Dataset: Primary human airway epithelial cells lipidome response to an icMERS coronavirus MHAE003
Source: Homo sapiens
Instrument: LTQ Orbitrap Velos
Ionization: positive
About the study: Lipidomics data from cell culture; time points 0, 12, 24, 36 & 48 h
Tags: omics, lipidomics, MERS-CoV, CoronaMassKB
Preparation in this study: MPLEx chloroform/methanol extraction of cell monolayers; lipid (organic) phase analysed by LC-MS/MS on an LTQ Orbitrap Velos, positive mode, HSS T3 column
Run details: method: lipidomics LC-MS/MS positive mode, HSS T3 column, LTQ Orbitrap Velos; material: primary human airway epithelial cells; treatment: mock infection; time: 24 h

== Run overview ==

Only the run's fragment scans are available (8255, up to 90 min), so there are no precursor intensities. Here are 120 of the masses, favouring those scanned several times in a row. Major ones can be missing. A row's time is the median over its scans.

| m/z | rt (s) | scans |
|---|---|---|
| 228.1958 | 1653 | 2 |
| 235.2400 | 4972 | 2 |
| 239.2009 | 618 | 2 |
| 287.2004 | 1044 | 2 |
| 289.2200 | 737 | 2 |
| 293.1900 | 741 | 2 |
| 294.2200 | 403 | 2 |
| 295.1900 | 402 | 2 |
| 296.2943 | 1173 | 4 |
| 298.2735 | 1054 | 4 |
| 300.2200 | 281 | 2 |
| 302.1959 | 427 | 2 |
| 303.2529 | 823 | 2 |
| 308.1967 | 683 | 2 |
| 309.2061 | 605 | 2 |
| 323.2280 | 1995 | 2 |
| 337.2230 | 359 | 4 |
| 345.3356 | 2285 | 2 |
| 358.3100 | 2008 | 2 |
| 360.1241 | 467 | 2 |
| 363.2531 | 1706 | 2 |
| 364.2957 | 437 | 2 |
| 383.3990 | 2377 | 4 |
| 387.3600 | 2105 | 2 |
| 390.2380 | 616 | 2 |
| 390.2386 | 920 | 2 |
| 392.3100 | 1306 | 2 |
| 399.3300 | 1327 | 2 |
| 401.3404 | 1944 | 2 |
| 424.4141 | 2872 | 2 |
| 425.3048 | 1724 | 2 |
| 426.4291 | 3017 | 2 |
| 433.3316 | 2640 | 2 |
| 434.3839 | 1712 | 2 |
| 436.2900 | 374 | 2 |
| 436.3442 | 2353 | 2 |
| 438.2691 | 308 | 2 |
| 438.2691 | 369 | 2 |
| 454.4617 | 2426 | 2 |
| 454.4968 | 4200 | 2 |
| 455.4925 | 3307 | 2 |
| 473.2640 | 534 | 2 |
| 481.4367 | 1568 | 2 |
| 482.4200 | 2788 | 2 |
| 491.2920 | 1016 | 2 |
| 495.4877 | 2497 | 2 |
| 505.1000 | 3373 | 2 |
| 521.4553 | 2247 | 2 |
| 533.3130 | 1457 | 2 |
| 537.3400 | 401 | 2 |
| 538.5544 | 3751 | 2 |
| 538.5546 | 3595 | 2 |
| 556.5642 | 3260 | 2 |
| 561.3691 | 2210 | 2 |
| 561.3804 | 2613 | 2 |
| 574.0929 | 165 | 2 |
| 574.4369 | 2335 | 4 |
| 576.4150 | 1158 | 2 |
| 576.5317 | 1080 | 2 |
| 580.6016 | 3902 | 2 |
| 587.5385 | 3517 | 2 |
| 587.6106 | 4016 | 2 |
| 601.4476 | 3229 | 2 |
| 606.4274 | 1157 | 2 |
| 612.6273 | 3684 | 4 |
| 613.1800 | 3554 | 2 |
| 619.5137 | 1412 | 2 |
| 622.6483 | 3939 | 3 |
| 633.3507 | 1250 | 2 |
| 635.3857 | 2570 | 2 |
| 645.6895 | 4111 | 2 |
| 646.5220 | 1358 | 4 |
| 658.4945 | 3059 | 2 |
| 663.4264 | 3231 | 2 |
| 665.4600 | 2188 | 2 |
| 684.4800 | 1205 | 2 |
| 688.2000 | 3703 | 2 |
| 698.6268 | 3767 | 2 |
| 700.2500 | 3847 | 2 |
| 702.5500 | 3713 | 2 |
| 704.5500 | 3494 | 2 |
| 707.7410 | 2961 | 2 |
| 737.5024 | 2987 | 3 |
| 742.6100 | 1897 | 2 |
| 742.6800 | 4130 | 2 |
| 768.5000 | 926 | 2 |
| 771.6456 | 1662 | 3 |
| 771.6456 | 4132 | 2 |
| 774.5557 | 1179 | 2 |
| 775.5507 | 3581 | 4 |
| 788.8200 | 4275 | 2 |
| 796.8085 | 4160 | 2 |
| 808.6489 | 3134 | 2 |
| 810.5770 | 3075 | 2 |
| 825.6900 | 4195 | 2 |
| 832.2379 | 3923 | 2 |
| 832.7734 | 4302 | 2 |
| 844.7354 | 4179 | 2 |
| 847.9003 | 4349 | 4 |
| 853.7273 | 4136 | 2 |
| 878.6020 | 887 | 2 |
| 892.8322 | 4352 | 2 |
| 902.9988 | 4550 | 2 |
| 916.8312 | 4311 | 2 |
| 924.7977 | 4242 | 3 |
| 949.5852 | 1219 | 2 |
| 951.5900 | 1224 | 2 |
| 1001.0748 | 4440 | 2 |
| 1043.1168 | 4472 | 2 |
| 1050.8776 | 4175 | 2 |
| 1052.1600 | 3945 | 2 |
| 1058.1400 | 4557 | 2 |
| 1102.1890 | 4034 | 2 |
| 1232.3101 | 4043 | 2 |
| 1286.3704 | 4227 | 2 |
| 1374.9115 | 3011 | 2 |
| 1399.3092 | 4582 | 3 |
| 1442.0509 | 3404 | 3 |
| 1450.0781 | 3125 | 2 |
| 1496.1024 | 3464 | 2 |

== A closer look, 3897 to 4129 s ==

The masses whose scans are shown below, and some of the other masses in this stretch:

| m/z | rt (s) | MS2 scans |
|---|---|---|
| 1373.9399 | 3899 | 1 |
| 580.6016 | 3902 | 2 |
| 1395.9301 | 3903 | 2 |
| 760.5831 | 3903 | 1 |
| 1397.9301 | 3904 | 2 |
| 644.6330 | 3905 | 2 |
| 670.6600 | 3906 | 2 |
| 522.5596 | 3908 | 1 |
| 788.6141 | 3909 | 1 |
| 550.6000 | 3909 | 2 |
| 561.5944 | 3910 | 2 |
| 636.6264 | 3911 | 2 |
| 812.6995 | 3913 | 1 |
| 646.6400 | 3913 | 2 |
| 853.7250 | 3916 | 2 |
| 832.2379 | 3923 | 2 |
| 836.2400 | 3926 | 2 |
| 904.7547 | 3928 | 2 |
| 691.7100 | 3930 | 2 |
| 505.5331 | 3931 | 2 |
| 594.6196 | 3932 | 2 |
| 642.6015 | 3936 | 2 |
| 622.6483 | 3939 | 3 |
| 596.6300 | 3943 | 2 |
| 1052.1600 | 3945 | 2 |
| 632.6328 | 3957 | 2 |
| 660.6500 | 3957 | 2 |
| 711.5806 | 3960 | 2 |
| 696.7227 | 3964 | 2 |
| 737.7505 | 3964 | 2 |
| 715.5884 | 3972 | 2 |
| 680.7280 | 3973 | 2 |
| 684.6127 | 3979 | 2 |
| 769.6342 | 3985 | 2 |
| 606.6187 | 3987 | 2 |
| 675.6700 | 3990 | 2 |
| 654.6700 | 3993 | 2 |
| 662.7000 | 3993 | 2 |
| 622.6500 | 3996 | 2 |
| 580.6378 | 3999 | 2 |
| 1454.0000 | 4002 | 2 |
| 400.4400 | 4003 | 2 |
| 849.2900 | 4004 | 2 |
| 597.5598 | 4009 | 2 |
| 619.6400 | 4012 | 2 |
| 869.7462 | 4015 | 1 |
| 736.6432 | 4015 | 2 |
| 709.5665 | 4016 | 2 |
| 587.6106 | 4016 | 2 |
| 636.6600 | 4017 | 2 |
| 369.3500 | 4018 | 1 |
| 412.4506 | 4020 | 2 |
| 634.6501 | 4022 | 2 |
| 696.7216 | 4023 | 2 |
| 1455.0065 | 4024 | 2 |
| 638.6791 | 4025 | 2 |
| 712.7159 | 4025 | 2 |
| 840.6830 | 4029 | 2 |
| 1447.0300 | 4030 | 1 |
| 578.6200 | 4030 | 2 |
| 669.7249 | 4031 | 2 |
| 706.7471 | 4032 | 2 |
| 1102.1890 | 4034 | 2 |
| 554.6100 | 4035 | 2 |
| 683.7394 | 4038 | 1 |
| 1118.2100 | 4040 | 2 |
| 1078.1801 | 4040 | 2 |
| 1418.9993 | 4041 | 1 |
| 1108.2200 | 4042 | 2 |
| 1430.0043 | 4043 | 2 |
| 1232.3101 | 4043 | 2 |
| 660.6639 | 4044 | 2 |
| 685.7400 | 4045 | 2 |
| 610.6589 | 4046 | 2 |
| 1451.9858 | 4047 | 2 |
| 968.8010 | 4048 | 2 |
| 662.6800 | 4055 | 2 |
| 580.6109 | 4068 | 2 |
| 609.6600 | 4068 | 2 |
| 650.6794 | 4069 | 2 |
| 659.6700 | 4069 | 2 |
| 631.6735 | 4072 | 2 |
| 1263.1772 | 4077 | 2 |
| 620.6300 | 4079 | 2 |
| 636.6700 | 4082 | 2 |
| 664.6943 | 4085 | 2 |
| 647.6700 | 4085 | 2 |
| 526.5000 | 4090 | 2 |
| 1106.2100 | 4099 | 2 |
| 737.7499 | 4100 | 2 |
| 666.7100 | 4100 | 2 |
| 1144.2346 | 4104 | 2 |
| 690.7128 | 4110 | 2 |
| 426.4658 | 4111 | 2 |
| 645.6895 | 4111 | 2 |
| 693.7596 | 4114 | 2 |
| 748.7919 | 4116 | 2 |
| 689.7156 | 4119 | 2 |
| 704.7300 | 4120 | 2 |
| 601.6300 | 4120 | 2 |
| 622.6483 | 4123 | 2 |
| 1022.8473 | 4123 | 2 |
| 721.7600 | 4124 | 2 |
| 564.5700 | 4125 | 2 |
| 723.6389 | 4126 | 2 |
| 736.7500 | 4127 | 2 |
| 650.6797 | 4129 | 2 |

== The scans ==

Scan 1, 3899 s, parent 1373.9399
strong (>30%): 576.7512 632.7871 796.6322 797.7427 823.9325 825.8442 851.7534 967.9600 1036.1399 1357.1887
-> Best ion formula, uncertain: C75H139O17P2+. This ion alone may not settle the call. Much of the strong signal is not assigned to this ion.

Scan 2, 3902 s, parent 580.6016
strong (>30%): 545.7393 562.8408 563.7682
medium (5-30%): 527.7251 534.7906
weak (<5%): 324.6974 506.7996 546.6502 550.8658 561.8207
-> The ion is C38H78NO2+. A better scan would help confirm this. Much of the strong signal is not assigned to this ion.

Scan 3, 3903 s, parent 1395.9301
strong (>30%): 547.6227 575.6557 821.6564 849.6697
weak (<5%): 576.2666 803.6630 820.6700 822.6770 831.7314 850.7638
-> Best ion formula, uncertain: C75H138NaO17P2+. A better scan would help confirm this. Much of the strong signal is not assigned to this ion.

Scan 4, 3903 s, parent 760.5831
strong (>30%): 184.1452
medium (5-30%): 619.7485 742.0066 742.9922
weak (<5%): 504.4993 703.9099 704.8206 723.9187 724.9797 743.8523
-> Best ion formula, uncertain: C42H83NO8P+. Likely class: Glycerophospholipids.

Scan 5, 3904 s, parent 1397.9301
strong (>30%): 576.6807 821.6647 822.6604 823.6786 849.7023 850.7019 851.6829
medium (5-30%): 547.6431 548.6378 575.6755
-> Best ion formula, uncertain: C75H138NaO17P2+. The selected precursor is its M+2 isotope peak.

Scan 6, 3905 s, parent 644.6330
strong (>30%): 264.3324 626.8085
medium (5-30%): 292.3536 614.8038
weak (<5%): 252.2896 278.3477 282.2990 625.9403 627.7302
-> The ion is C43H82NO2+. A better scan would help confirm this. Much of the strong signal is not assigned to this ion.

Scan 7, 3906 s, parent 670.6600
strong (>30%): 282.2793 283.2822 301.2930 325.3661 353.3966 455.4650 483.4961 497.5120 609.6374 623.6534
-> No formula scored well. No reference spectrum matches.

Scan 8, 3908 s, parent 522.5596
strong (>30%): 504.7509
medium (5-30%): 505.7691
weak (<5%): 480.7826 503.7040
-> The ion is C35H72NO+. A better scan would help confirm this.

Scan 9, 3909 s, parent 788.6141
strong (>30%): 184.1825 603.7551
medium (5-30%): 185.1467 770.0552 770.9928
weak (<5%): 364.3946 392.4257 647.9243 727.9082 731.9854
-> Best ion formula, uncertain: C44H87NO8P+. Likely class: Glycerophospholipids.
Peak assignments:
  m/z 392.4257 C27H54N+

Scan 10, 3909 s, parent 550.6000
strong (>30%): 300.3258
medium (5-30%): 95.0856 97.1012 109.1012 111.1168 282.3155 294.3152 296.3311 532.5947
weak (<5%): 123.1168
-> By mass alone: 111.1168 C8H15+, 109.1012 C8H13+, 97.1012 C7H13+, 95.0856 C7H11+. No formula scored well. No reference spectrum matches.

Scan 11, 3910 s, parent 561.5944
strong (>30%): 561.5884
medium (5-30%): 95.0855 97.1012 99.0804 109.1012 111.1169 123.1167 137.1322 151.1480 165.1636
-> By mass alone: 165.1636 C12H21+, 151.1480 C11H19+, 137.1322 C10H17+, 123.1167 C9H15+, 111.1169 C8H15+, 109.1012 C8H13+, 97.1012 C7H13+, 95.0855 C7H11+. Tentative formulas, best first: C39H77O+, score 0.39. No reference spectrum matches.

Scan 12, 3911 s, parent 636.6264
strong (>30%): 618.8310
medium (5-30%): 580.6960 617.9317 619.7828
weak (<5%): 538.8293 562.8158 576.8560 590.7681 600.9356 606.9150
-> Best ion formula, uncertain: C41H82NO3+. A better scan would help confirm this.

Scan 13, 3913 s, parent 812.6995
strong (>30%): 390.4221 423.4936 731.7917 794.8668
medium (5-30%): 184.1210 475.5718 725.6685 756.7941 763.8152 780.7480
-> Best ion formula, uncertain: C48H94NO8+. A better scan would help confirm this.

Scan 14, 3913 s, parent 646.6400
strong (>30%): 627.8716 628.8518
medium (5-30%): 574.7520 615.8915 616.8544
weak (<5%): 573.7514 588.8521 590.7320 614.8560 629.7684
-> Reads as inorganic or metal-containing ion.

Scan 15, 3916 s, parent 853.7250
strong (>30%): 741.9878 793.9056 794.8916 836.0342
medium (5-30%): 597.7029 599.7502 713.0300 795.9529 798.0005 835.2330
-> Best ion formula, uncertain: C50H97N2O8+. This ion alone may not settle the call. Much of the strong signal is not assigned to this ion.

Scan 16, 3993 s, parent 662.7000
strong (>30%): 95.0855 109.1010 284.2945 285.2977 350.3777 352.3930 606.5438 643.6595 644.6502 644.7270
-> By mass alone: 109.1010 C8H13+, 95.0855 C7H11+. No formula scored well. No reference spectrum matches.

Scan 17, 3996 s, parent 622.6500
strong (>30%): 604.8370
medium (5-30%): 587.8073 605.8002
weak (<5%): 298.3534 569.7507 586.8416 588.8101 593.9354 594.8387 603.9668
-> Best ion formula, uncertain: C41H84NO2+. A better scan would help confirm this.

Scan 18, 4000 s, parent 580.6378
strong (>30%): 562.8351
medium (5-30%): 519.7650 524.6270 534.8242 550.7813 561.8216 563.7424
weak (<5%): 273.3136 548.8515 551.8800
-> The ion is C39H82NO+. A better scan would help confirm this.

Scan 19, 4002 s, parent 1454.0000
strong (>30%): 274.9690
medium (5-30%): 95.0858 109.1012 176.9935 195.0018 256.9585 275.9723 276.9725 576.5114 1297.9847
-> Tentatively the lipid CL 70:4 (C79H146O17P2, [M+Na]+). The selected precursor is its M+2 isotope peak.

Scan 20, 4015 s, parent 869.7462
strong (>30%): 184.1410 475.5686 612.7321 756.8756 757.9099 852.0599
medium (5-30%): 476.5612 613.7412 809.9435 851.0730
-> Best ion formula, uncertain: C51H102N2O6P+. A better scan would help confirm this. Much of the strong signal is not assigned to this ion.

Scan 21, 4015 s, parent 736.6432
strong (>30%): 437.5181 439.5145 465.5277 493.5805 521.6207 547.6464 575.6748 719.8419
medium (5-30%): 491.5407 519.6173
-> Best ion formula, uncertain: C45H86NO6+.

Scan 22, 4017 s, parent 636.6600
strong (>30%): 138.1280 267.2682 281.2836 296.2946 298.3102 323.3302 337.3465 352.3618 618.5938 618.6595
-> Best ion formula, uncertain: C42H86NO2+. A better scan would help confirm this.
Peak assignments:
  m/z 138.1280 C9H16N+
  m/z 267.2682 C18H35O+
  m/z 281.2836 C19H37O+
  m/z 296.2946 C19H38NO+
  m/z 298.3102 C19H40NO+
  m/z 323.3302 C22H43O+
  m/z 337.3465 C23H45O+

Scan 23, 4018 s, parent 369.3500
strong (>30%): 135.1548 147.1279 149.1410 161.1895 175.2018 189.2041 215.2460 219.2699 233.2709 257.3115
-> The ion is C27H45+. A better scan would help confirm this. Much of the strong signal is not assigned to this ion.

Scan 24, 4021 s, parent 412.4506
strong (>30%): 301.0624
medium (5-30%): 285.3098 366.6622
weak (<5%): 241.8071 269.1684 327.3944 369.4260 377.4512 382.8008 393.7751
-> The ion is C27H58NO+. A better scan would help confirm this. Much of the strong signal is not assigned to this ion.

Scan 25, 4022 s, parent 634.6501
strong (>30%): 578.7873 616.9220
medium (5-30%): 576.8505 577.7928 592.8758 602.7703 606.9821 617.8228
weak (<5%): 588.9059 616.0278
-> Best ion formula, uncertain: C42H84NO2+. A better scan would help confirm this.

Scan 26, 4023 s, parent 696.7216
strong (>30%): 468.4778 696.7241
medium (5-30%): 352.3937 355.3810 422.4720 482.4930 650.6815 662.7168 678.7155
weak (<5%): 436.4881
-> Tentative formulas, best first: C45H94NO3+, score 0.54. Assuming C45H94NO3+: assigned ions: 678.7155 C45H92NO2+, 650.6815 C43H88NO2+, 482.4930 C31H64NO2+, 468.4778 C30H62NO2+, 436.4881 C30H62N+, 422.4720 C29H60N+, 352.3937 C24H50N+. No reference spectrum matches.

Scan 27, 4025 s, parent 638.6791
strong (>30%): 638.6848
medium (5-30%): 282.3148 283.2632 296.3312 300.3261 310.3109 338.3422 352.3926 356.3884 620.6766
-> Best ion formula, uncertain: C42H88NO2+. A better scan would help confirm this.
Peak assignments:
  m/z 282.3148 C19H40N+
  m/z 283.2632 C18H35O2+
  m/z 296.3312 C20H42N+
  m/z 300.3261 C19H42NO+
  m/z 310.3109 C20H40NO+
  m/z 338.3422 C22H44NO+
  m/z 352.3926 C24H50N+
  m/z 356.3884 C23H50NO+
  m/z 638.6848 C42H88NO2+ (precursor)

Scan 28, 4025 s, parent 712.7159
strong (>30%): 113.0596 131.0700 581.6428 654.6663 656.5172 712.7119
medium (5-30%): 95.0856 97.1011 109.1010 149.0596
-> By mass alone: 109.1010 C8H13+, 97.1011 C7H13+, 95.0856 C7H11+. No formula scored well. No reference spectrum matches.

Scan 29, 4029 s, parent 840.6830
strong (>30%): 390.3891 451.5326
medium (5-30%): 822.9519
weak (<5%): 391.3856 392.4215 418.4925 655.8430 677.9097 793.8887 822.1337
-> The ion is C49H95NO7P+. A better scan would help confirm this.

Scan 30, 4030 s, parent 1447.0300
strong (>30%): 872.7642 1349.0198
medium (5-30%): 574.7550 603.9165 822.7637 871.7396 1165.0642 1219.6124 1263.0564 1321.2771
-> Best ion formula, uncertain: C79H150NO17P2+. This ion alone may not settle the call.

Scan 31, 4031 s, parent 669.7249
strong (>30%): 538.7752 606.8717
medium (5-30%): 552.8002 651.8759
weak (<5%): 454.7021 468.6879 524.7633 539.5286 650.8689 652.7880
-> Reads as inorganic or metal-containing ion. A better scan would help confirm this.

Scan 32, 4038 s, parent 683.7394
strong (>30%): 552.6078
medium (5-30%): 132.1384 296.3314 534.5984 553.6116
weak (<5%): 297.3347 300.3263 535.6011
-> Reads as inorganic or metal-containing ion.

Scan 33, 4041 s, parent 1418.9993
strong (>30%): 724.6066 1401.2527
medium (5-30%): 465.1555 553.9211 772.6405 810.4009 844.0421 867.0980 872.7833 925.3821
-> Best ion formula, uncertain: C77H146NO17P2+. A better scan would help confirm this. Much of the strong signal is not assigned to this ion.

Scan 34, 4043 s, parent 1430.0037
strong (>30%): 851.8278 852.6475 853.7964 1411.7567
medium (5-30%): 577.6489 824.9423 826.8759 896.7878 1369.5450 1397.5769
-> Best ion formula, uncertain: C79H147O17P2+. This ion alone may not settle the call. Much of the strong signal is not assigned to this ion.

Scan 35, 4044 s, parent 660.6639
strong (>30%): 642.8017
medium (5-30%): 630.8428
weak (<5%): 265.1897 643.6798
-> The ion is C44H86NO2+. A better scan would help confirm this. Much of the strong signal is not assigned to this ion.

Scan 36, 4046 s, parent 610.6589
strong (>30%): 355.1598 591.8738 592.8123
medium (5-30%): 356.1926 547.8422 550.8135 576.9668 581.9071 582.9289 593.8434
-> Reads as siloxane background ion. A better scan would help confirm this.

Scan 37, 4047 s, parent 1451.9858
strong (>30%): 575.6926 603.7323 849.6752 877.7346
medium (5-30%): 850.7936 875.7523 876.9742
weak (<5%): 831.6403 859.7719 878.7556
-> Best ion formula, uncertain: C79H146NaO17P2+. A better scan would help confirm this. Much of the strong signal is not assigned to this ion.

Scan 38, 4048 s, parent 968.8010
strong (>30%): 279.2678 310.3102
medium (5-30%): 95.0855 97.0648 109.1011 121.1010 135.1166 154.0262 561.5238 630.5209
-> C57H111NO8P+; most likely C57H110NO8P as [M+H]+. No structure assigned.
Structure candidates for C57H110NO8P [M+H]+, most likely first:
  CCCCCCCCC=CCCCCCCCC(=O)OC(COC=CCCCCCCCCCCCCCC)COP(=O)(O)OCCNC(=O)CCCCCCCCCCCCCCCCC (0.10)
  none of these (0.90)
Peak assignments:
  m/z 95.0855 C7H11+
  m/z 97.0648 C6H9O+
  m/z 109.1011 C8H13+
  m/z 121.1010 C9H13+
  m/z 135.1166 C10H15+
  m/z 154.0262 C3H9NO4P+
  m/z 279.2678 C19H35O+
  m/z 310.3102 C20H40NO+
  m/z 561.5238 C37H69O3+
  m/z 630.5209 C36H73NO5P+

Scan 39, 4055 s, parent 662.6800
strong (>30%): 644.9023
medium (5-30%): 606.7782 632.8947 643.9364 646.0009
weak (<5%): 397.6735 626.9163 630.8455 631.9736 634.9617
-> Best ion formula, uncertain: C44H88NO2+. A better scan would help confirm this. Much of the strong signal is not assigned to this ion.

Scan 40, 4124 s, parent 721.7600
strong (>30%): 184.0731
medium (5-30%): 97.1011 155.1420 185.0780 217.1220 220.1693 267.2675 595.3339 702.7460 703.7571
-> By mass alone: 97.1011 C7H13+. No formula scored well. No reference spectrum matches.

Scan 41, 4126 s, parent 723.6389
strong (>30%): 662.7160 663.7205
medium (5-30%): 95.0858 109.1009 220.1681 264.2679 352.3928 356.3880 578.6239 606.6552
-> By mass alone: 109.1009 C8H13+, 95.0858 C7H11+. No formula scored well. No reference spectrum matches.

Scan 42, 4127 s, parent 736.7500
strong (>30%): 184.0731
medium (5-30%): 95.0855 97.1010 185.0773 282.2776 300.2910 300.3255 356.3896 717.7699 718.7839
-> By mass alone: 97.1010 C7H13+, 95.0855 C7H11+. No formula scored well. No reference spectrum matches.

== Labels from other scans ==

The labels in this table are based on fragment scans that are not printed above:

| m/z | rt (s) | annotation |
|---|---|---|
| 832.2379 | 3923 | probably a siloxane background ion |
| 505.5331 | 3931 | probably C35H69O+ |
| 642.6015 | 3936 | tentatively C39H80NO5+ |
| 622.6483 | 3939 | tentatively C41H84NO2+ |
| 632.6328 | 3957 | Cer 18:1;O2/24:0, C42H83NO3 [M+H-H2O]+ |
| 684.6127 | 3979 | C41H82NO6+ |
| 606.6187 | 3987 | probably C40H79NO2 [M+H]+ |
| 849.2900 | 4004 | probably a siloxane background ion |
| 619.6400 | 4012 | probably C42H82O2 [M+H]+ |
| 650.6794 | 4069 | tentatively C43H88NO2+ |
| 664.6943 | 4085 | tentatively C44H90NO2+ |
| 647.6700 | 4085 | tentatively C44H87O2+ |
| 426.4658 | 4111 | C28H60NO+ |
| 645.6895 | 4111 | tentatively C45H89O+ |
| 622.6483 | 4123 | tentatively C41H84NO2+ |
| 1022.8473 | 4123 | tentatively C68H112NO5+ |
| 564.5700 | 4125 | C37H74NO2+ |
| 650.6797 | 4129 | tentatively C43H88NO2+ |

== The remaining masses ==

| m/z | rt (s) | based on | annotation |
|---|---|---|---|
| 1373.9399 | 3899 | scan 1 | tentatively C75H139O17P2+ (the spectrum may be mixed) |
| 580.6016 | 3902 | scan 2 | probably C38H78NO2+ (the spectrum may be mixed) |
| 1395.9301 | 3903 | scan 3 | tentatively C75H138NaO17P2+ (the spectrum may be mixed) |
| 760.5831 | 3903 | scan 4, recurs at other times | tentatively C42H83NO8P+ (perhaps background, or a peak's tail) |
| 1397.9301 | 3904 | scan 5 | perhaps an isotope peak of C75H138NaO17P2+ |
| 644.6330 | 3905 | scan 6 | probably C43H82NO2+ (the spectrum may be mixed) |
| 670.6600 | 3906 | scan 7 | no label |
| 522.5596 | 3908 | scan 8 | probably C35H72NO+ |
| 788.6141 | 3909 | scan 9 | tentatively C44H87NO8P+ |
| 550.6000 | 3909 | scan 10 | no label |
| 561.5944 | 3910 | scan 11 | no label |
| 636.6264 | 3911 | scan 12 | tentatively C41H82NO3+ |
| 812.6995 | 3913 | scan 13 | tentatively C48H94NO8+ |
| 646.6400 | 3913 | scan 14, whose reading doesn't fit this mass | no label |
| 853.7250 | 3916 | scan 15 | tentatively C50H97N2O8+ (the spectrum may be mixed) |
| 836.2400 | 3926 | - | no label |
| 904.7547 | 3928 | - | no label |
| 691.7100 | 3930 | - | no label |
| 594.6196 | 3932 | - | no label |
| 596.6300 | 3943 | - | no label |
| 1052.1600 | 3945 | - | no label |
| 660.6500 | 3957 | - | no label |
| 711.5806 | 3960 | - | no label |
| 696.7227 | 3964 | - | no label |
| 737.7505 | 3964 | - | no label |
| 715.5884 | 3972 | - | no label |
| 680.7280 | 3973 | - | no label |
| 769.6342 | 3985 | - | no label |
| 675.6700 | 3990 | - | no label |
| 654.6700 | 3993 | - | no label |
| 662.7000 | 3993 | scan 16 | no label |
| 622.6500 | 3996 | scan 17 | tentatively C41H84NO2+ |
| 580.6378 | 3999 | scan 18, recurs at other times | probably C39H82NO+ (perhaps background, or a peak's tail) |
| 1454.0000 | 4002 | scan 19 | perhaps an isotope peak of C79H146NaO17P2+ |
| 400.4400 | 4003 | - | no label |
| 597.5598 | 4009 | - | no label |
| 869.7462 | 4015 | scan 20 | tentatively C51H102N2O6P+ (the spectrum may be mixed) |
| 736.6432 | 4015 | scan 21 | tentatively C45H86NO6+ |
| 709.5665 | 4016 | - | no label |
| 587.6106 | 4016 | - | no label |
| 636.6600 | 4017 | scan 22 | tentatively C42H86NO2+ |
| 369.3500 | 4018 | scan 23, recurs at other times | probably C27H45+ (the spectrum may be mixed) (perhaps background, or a peak's tail) |
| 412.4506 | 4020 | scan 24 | probably C27H58NO+ (the spectrum may be mixed) |
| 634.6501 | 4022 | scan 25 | tentatively C42H84NO2+ |
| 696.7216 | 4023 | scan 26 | no label |
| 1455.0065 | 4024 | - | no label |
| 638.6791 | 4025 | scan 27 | tentatively C42H88NO2+ |
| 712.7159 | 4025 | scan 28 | no label |
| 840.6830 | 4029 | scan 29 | probably C49H95NO7P+ |
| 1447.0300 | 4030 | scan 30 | tentatively C79H150NO17P2+ |
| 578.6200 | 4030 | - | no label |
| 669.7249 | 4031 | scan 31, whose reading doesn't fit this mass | no label |
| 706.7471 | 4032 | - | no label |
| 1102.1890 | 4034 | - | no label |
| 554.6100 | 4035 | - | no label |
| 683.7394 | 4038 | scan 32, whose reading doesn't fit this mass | no label |
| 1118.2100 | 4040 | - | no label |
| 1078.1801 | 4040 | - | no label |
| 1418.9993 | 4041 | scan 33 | tentatively C77H146NO17P2+ (the spectrum may be mixed) |
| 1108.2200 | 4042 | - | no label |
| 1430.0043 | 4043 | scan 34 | tentatively C79H147O17P2+ (the spectrum may be mixed) |
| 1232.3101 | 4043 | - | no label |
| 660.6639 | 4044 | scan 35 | probably C44H86NO2+ (the spectrum may be mixed) |
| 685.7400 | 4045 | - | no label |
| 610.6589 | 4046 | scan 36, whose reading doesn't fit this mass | no label |
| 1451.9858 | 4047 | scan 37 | tentatively C79H146NaO17P2+ (the spectrum may be mixed) |
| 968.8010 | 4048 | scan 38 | probably C57H110NO8P [M+H]+ |
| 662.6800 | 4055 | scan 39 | tentatively C44H88NO2+ (the spectrum may be mixed) |
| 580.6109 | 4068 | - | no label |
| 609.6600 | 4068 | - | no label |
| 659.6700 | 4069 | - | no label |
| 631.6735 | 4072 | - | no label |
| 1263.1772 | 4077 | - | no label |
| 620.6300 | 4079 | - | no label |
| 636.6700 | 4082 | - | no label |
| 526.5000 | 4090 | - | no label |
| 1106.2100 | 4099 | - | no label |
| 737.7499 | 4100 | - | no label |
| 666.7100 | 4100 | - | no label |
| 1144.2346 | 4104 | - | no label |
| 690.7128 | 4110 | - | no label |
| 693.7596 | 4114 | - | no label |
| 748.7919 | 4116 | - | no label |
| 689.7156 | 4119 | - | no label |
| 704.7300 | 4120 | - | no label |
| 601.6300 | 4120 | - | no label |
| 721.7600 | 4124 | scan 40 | no label |
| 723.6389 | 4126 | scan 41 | no label |
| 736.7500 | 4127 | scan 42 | no label |